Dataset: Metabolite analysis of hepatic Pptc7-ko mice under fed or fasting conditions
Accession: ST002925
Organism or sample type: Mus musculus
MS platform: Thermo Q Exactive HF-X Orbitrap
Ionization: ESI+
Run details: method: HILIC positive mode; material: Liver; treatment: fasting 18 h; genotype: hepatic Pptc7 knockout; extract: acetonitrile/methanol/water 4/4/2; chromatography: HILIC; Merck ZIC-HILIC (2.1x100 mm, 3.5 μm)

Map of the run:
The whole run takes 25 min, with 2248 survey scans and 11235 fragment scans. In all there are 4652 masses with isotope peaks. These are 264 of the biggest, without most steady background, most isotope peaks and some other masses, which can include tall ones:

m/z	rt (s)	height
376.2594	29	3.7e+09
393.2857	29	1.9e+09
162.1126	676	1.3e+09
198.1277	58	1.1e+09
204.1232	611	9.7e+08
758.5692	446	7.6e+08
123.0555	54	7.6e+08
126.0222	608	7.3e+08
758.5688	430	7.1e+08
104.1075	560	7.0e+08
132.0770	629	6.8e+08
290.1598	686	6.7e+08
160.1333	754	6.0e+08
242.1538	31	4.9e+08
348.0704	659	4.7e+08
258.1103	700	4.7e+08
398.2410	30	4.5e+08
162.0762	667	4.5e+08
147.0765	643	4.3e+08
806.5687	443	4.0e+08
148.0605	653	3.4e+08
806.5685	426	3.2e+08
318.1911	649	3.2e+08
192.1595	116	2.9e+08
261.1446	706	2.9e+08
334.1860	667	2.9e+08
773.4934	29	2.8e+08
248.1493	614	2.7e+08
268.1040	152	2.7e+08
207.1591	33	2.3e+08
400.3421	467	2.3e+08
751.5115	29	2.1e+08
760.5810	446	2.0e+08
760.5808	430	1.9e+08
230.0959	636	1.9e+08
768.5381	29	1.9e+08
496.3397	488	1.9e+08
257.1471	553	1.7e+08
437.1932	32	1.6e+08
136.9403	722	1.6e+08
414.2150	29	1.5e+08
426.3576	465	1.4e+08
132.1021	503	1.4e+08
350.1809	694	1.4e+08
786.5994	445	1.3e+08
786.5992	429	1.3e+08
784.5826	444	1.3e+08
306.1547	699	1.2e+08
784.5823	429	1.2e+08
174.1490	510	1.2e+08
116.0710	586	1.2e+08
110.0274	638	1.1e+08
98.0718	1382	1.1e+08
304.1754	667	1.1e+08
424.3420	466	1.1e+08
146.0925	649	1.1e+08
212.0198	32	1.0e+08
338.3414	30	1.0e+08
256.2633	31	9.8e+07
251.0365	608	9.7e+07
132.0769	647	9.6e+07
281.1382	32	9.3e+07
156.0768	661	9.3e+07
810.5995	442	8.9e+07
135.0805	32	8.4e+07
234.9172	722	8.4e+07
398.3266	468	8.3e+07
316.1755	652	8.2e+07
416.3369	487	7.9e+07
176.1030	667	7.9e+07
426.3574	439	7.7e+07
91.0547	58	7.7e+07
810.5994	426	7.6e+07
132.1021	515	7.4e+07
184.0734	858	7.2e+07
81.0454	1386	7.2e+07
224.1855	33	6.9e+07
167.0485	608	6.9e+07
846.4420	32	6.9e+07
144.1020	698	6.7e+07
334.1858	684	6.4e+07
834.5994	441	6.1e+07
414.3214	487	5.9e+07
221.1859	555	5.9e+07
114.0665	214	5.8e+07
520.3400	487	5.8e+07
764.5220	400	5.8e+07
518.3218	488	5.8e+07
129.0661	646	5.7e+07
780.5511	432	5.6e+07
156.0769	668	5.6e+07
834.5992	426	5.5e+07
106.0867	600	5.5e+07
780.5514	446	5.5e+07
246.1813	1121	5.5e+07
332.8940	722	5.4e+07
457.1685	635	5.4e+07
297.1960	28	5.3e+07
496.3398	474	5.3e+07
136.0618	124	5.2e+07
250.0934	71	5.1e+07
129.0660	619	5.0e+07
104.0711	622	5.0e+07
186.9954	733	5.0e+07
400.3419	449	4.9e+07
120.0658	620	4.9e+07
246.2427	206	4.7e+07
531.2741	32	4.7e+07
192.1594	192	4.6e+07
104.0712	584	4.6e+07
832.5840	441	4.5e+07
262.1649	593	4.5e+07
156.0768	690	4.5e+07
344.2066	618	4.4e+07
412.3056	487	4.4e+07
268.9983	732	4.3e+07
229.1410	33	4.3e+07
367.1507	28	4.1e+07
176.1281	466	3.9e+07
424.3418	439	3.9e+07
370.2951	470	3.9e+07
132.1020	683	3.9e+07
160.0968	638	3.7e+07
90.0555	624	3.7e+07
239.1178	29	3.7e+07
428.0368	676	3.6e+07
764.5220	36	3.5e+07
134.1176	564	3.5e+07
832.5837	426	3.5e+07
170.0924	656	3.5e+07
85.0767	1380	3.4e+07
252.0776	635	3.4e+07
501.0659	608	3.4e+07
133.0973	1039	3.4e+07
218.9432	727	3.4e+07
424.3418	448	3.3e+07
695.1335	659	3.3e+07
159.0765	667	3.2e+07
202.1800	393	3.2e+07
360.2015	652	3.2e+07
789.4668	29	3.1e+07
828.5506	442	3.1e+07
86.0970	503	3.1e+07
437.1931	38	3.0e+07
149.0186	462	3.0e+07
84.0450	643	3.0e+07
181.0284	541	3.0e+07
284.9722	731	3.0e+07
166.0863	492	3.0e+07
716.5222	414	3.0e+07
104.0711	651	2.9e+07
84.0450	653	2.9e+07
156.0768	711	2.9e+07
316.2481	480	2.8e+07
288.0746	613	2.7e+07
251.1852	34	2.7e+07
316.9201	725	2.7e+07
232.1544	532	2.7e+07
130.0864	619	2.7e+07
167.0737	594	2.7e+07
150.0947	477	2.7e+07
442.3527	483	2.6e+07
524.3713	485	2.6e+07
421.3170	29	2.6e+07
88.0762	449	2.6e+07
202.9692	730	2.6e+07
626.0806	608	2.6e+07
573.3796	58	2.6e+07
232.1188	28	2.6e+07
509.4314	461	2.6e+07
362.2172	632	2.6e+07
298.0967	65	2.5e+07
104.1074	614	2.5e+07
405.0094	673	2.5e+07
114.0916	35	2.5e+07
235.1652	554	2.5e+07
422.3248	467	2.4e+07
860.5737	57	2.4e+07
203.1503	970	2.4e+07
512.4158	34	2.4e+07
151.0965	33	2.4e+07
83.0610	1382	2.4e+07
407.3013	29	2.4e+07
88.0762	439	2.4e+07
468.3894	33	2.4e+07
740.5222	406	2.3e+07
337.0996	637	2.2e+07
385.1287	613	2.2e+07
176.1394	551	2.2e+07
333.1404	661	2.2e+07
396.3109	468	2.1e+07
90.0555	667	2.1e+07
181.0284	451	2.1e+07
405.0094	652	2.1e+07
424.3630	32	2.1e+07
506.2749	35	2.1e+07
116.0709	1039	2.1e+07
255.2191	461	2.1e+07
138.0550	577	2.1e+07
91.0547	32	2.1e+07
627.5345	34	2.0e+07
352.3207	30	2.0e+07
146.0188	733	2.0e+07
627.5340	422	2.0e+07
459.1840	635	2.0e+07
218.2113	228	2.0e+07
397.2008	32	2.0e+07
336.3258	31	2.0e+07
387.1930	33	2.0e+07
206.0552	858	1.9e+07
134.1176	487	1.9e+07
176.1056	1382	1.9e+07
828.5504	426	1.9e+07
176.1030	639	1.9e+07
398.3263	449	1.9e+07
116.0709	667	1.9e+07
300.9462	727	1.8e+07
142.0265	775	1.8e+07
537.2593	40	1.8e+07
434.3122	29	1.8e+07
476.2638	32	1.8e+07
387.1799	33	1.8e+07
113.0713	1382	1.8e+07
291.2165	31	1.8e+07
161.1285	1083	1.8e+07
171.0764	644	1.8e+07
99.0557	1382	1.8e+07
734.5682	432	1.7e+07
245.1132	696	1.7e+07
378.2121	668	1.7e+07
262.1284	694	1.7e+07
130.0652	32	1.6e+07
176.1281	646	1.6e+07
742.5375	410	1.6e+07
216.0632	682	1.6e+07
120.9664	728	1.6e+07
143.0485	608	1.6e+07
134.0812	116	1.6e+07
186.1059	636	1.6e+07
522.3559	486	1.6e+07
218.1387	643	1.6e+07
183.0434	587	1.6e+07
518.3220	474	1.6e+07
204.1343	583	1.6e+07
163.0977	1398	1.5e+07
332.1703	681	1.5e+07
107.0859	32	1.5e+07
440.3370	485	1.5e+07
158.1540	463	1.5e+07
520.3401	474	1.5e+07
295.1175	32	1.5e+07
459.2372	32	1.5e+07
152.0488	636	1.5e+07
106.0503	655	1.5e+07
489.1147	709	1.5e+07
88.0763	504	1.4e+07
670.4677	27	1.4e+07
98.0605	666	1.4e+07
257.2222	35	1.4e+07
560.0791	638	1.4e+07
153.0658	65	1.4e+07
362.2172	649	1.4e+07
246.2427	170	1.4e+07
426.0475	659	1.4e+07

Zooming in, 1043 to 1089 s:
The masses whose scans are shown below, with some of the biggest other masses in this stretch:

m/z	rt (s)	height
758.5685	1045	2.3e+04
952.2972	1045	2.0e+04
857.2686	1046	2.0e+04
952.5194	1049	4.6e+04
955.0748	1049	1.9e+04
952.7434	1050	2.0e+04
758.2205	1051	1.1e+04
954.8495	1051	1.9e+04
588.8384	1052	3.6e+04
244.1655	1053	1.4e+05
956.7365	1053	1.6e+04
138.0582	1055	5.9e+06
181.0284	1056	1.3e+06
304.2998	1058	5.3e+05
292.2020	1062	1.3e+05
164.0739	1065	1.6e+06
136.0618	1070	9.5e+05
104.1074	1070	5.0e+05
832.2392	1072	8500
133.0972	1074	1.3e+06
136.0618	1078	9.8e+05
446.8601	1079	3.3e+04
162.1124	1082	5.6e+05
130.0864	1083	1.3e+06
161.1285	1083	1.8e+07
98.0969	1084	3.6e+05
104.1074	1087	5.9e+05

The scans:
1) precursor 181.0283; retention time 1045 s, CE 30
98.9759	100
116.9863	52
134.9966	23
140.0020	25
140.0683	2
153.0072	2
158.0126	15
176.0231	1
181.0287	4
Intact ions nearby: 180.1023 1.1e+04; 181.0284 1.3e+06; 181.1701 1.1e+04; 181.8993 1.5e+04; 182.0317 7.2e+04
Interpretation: Probably not a sample metabolite as such: calcium adduct ion, CaC6H9N2O2+.

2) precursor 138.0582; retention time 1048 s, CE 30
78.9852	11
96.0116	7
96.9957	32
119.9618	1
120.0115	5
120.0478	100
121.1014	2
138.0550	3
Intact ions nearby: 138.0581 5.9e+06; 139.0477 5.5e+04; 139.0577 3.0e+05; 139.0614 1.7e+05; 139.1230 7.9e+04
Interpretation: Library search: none. No confident formula. Precursor loses H2O to 120.0478, C3H9N to 78.9852.

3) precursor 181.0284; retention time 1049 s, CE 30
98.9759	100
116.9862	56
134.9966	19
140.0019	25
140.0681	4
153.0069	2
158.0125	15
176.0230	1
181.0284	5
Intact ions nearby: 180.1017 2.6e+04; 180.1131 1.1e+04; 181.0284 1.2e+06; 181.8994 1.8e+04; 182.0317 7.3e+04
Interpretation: Probably not a sample metabolite as such: calcium adduct ion, CaC6H9N2O2+.

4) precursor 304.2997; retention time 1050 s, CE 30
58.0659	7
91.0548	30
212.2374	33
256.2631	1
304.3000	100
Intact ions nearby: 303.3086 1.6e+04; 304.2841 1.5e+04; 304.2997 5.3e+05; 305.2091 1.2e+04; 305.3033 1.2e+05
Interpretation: Tentatively Benzododecinium, CCCCCCCCCCCC[N+](C)(C)Cc1ccccc1 or a related isomer (C21H38N, [M]+).
Peak formulas, by exact mass:
  58.0659 = C3H8N+
  91.0548 = C7H7+
  212.2374 = C14H30N+
  304.3000 = C21H38N+ (precursor)

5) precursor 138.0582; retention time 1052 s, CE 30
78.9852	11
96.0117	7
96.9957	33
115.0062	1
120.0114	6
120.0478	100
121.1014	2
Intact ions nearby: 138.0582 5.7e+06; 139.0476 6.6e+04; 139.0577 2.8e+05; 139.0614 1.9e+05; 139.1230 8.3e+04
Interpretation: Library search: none. No confident formula. Precursor loses H2O to 120.0478, C3H9N to 78.9852.

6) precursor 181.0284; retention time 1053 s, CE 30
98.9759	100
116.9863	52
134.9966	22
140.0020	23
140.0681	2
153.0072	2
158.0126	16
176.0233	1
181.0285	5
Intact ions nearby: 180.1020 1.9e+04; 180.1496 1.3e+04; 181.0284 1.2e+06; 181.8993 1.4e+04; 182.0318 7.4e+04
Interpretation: Probably not a sample metabolite as such: calcium adduct ion, CaC6H9N2O2+.

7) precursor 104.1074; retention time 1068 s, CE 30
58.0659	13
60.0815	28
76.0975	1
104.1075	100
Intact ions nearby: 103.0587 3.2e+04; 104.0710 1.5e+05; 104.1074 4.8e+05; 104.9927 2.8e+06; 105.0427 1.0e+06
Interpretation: [M]+ of C5H14NO, probably Choline, C[N+](C)(C)CCO. Class: Organonitrogen compounds. This scan alone may not settle the call.
Peak formulas, by exact mass:
  58.0659 = C3H8N+ dimethyliminium
  60.0815 = C3H10N+ protonated trimethylamine
  104.1075 = C5H14NO+ (precursor)
Candidates for C5H14NO [M]+, with the chance of each:
  Choline, C[N+](C)(C)CCO 87%
  other 13%

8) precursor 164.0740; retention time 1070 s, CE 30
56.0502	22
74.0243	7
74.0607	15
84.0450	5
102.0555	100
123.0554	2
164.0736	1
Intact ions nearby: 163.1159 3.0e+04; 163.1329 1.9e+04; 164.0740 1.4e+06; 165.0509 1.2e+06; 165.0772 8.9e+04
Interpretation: Putatively S-methylmethionine (C6H14NO2S, [M]+): C[S+](C)CCC(N)C(=O)O. Belongs to Organic acids and derivatives / Carboxylic acids and derivatives.
Peak formulas, by exact mass:
  56.0502 = C3H6N+
  74.0243 = C2H4NO2+
  74.0607 = C3H8NO+
  84.0450 = C4H6NO+
  102.0555 = C4H8NO2+ from *CCC(N)C(=O)O
  164.0736 = C6H14NO2S+ (precursor)

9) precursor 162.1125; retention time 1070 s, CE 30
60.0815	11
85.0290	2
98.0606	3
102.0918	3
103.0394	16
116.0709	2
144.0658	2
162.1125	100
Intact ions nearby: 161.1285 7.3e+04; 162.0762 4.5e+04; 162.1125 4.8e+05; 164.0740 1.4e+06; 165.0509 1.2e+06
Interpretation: Composition C7H16NO3+; not identified further.
Peak formulas, by exact mass:
  60.0815 = C3H10N+
  85.0290 = C4H5O2+
  98.0606 = C5H8NO+
  102.0918 = C5H12NO+
  103.0394 = C4H7O3+
  116.0709 = C5H10NO2+
  162.1125 = C7H16NO3+ (precursor)

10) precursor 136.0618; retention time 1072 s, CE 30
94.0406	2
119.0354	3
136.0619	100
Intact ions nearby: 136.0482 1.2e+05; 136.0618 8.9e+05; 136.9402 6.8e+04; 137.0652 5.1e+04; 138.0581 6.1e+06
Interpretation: Composition C5H6N5+; not identified further.
Peak formulas, by exact mass:
  94.0406 = C4H4N3+
  119.0354 = C5H3N4+
  136.0619 = C5H6N5+ (precursor)

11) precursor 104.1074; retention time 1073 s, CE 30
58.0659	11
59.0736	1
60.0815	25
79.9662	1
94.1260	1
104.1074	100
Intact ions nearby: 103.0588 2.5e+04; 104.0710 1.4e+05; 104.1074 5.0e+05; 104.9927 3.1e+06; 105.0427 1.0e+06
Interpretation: Choline, C[N+](C)(C)CCO; C5H14NO, [M]+. No standard was run. Class: Organonitrogen compounds.
Peak formulas, by exact mass:
  58.0659 = C3H8N+ dimethyliminium
  60.0815 = C3H10N+ protonated trimethylamine
  104.1074 = C5H14NO+ (precursor)
Candidates for C5H14NO [M]+, with the chance of each:
  Choline, C[N+](C)(C)CCO 93%
  other 7%

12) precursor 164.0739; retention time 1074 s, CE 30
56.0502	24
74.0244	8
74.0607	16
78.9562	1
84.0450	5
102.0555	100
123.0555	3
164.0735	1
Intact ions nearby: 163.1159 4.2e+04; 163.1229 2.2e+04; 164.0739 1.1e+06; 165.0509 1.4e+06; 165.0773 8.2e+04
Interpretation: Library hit: S-methylmethionine; C6H14NO2S; [M]+; C[S+](C)CCC(N)C(=O)O. (Organic acids and derivatives / Carboxylic acids and derivatives).
Peak formulas, by exact mass:
  56.0502 = C3H6N+
  74.0244 = C2H4NO2+
  74.0607 = C3H8NO+
  84.0450 = C4H6NO+
  102.0555 = C4H8NO2+ from *CCC(N)C(=O)O
  164.0735 = C6H14NO2S+ (precursor)

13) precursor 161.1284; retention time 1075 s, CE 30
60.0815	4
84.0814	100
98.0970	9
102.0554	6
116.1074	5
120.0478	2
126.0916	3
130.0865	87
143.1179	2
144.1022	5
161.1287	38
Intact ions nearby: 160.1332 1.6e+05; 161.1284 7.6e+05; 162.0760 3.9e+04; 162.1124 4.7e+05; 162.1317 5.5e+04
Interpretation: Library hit: N-Methyllysine; C7H16N2O2; [M+H]+; CNCCCCC(N)C(=O)O. Belongs to Carboxylic acids and derivatives.
Peak formulas, by exact mass:
  84.0814 = C5H10N+
  98.0970 = C6H12N+
  116.1074 = C6H14NO+
  130.0865 = C6H12NO2+
  143.1179 = C7H15N2O+
  144.1022 = C7H14NO2+
  161.1287 = C7H17N2O2+ (precursor)

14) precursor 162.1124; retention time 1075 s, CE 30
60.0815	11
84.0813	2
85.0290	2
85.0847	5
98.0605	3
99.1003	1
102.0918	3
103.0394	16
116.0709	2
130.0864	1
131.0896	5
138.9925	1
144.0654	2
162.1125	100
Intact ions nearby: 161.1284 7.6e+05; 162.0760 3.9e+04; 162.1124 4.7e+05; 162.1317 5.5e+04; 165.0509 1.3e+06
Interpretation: Composition C7H16NO3+; not identified further.
Peak formulas, by exact mass:
  60.0815 = C3H10N+
  84.0813 = C5H10N+
  85.0290 = C4H5O2+
  98.0605 = C5H8NO+
  102.0918 = C5H12NO+
  103.0394 = C4H7O3+
  116.0709 = C5H10NO2+
  130.0864 = C6H12NO2+
  162.1125 = C7H16NO3+ (precursor)

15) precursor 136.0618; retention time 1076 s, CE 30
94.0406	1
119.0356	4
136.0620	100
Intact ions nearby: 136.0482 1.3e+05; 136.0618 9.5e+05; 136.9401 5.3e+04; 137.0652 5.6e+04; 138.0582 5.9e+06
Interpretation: Composition C5H6N5+; not identified further.
Peak formulas, by exact mass:
  94.0406 = C4H4N3+
  119.0356 = C5H3N4+
  136.0620 = C5H6N5+ (precursor)

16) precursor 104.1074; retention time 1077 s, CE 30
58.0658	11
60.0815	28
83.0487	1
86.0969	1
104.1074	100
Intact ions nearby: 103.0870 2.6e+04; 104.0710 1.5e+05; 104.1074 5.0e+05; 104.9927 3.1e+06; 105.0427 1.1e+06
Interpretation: Choline, C[N+](C)(C)CCO; C5H14NO, [M]+. No standard was run. Class: Organonitrogen compounds.
Peak formulas, by exact mass:
  58.0658 = C3H8N+ dimethyliminium
  60.0815 = C3H10N+ protonated trimethylamine
  104.1074 = C5H14NO+ (precursor)
Candidates for C5H14NO [M]+, with the chance of each:
  Choline, C[N+](C)(C)CCO 93%
  other 7%

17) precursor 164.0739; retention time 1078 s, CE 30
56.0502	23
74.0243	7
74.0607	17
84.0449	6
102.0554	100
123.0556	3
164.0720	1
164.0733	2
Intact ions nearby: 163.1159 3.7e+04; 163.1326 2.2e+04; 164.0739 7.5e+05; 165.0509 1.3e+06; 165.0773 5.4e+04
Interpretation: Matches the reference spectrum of S-methylmethionine. Formula C6H14NO2S, ion [M]+, structure C[S+](C)CCC(N)C(=O)O.
Peak formulas, by exact mass:
  56.0502 = C3H6N+
  74.0243 = C2H4NO2+
  74.0607 = C3H8NO+
  84.0449 = C4H6NO+
  102.0554 = C4H8NO2+ from *CCC(N)C(=O)O
  164.0733 = C6H14NO2S+ (precursor)

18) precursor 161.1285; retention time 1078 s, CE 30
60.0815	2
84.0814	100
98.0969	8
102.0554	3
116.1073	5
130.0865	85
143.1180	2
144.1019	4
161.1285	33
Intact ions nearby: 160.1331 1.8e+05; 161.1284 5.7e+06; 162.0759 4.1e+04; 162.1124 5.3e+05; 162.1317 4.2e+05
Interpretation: Neutral formula C7H16N2O2 ([M+H]+); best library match N-Methyllysine, SMILES C(=O)(O)C(N)CCCCNC. Compound class: Organic acids and derivatives / Carboxylic acids and derivatives.
Peak formulas, by exact mass:
  84.0814 = C5H10N+
  98.0969 = C6H12N+
  116.1073 = C6H14NO+
  130.0865 = C6H12NO2+
  143.1180 = C7H15N2O+
  144.1019 = C7H14NO2+
  161.1285 = C7H17N2O2+ (precursor)

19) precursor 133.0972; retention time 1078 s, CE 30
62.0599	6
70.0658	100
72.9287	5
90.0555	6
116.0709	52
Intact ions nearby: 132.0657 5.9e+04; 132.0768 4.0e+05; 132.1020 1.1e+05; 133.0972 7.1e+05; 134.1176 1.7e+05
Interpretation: Composition C5H13N2O2+; not identified further.
Peak formulas, by exact mass:
  62.0599 = C2H8NO+
  70.0658 = C4H8N+
  90.0555 = C3H8NO2+
  116.0709 = C5H10NO2+

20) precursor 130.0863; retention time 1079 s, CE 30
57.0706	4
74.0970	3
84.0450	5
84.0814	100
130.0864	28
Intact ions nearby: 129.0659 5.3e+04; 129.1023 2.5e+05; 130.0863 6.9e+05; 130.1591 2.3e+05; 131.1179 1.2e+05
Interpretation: Composition C6H12NO2+; not identified further. May be an in-source fragment.
Peak formulas, by exact mass:
  57.0706 = C4H9+
  84.0450 = C4H6NO+
  84.0814 = C5H10N+
  130.0864 = C6H12NO2+ (precursor)

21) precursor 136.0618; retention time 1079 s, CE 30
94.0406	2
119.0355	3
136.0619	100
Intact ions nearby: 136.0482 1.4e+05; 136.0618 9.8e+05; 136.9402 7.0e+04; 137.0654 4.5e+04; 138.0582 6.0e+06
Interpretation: Composition C5H6N5+; not identified further.
Peak formulas, by exact mass:
  94.0406 = C4H4N3+
  119.0355 = C5H3N4+
  136.0619 = C5H6N5+ (precursor)

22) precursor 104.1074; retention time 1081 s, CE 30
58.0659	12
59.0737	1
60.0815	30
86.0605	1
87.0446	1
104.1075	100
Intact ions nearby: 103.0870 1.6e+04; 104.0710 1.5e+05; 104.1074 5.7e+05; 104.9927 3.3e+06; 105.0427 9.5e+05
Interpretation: Choline, C[N+](C)(C)CCO; C5H14NO, [M]+. No standard was run. Class: Organonitrogen compounds.
Peak formulas, by exact mass:
  58.0659 = C3H8N+ dimethyliminium
  60.0815 = C3H10N+ protonated trimethylamine
  104.1075 = C5H14NO+ (precursor)
Candidates for C5H14NO [M]+, with the chance of each:
  Choline, C[N+](C)(C)CCO 93%
  other 7%

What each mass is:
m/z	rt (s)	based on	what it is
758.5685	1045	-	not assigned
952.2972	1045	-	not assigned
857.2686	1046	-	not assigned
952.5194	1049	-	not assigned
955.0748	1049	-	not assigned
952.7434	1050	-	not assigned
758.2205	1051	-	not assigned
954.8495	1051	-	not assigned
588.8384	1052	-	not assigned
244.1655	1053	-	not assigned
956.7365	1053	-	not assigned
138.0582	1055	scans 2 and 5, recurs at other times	not assigned (perhaps background, or a peak's tail)
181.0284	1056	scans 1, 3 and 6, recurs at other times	probably a calcium adduct ion (perhaps background, or a peak's tail)
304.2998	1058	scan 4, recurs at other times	tentatively Benzododecinium or an isomer, C21H38N [M]+, usually a lab contaminant (perhaps background, or a peak's tail)
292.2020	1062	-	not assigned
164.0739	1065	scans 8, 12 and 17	putatively S-methylmethionine, C6H14NO2S [M]+
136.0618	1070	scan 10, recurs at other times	C5H6N5+ (perhaps background, or a peak's tail)
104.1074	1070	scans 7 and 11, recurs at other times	likely Choline, C5H14NO [M]+ (perhaps background, or a peak's tail)
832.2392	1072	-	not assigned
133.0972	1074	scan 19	C5H13N2O2+
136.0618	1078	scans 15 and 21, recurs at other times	C5H6N5+ (perhaps background, or a peak's tail)
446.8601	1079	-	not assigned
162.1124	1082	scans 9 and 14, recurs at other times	C7H16NO3+ (perhaps background, or a peak's tail)
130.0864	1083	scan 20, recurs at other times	C6H12NO2+ (perhaps background, or a peak's tail)
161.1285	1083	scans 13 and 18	putatively N-Methyllysine, C7H16N2O2 [M+H]+
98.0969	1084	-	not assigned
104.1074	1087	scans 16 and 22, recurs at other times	Choline, C5H14NO [M]+ (perhaps background, or a peak's tail)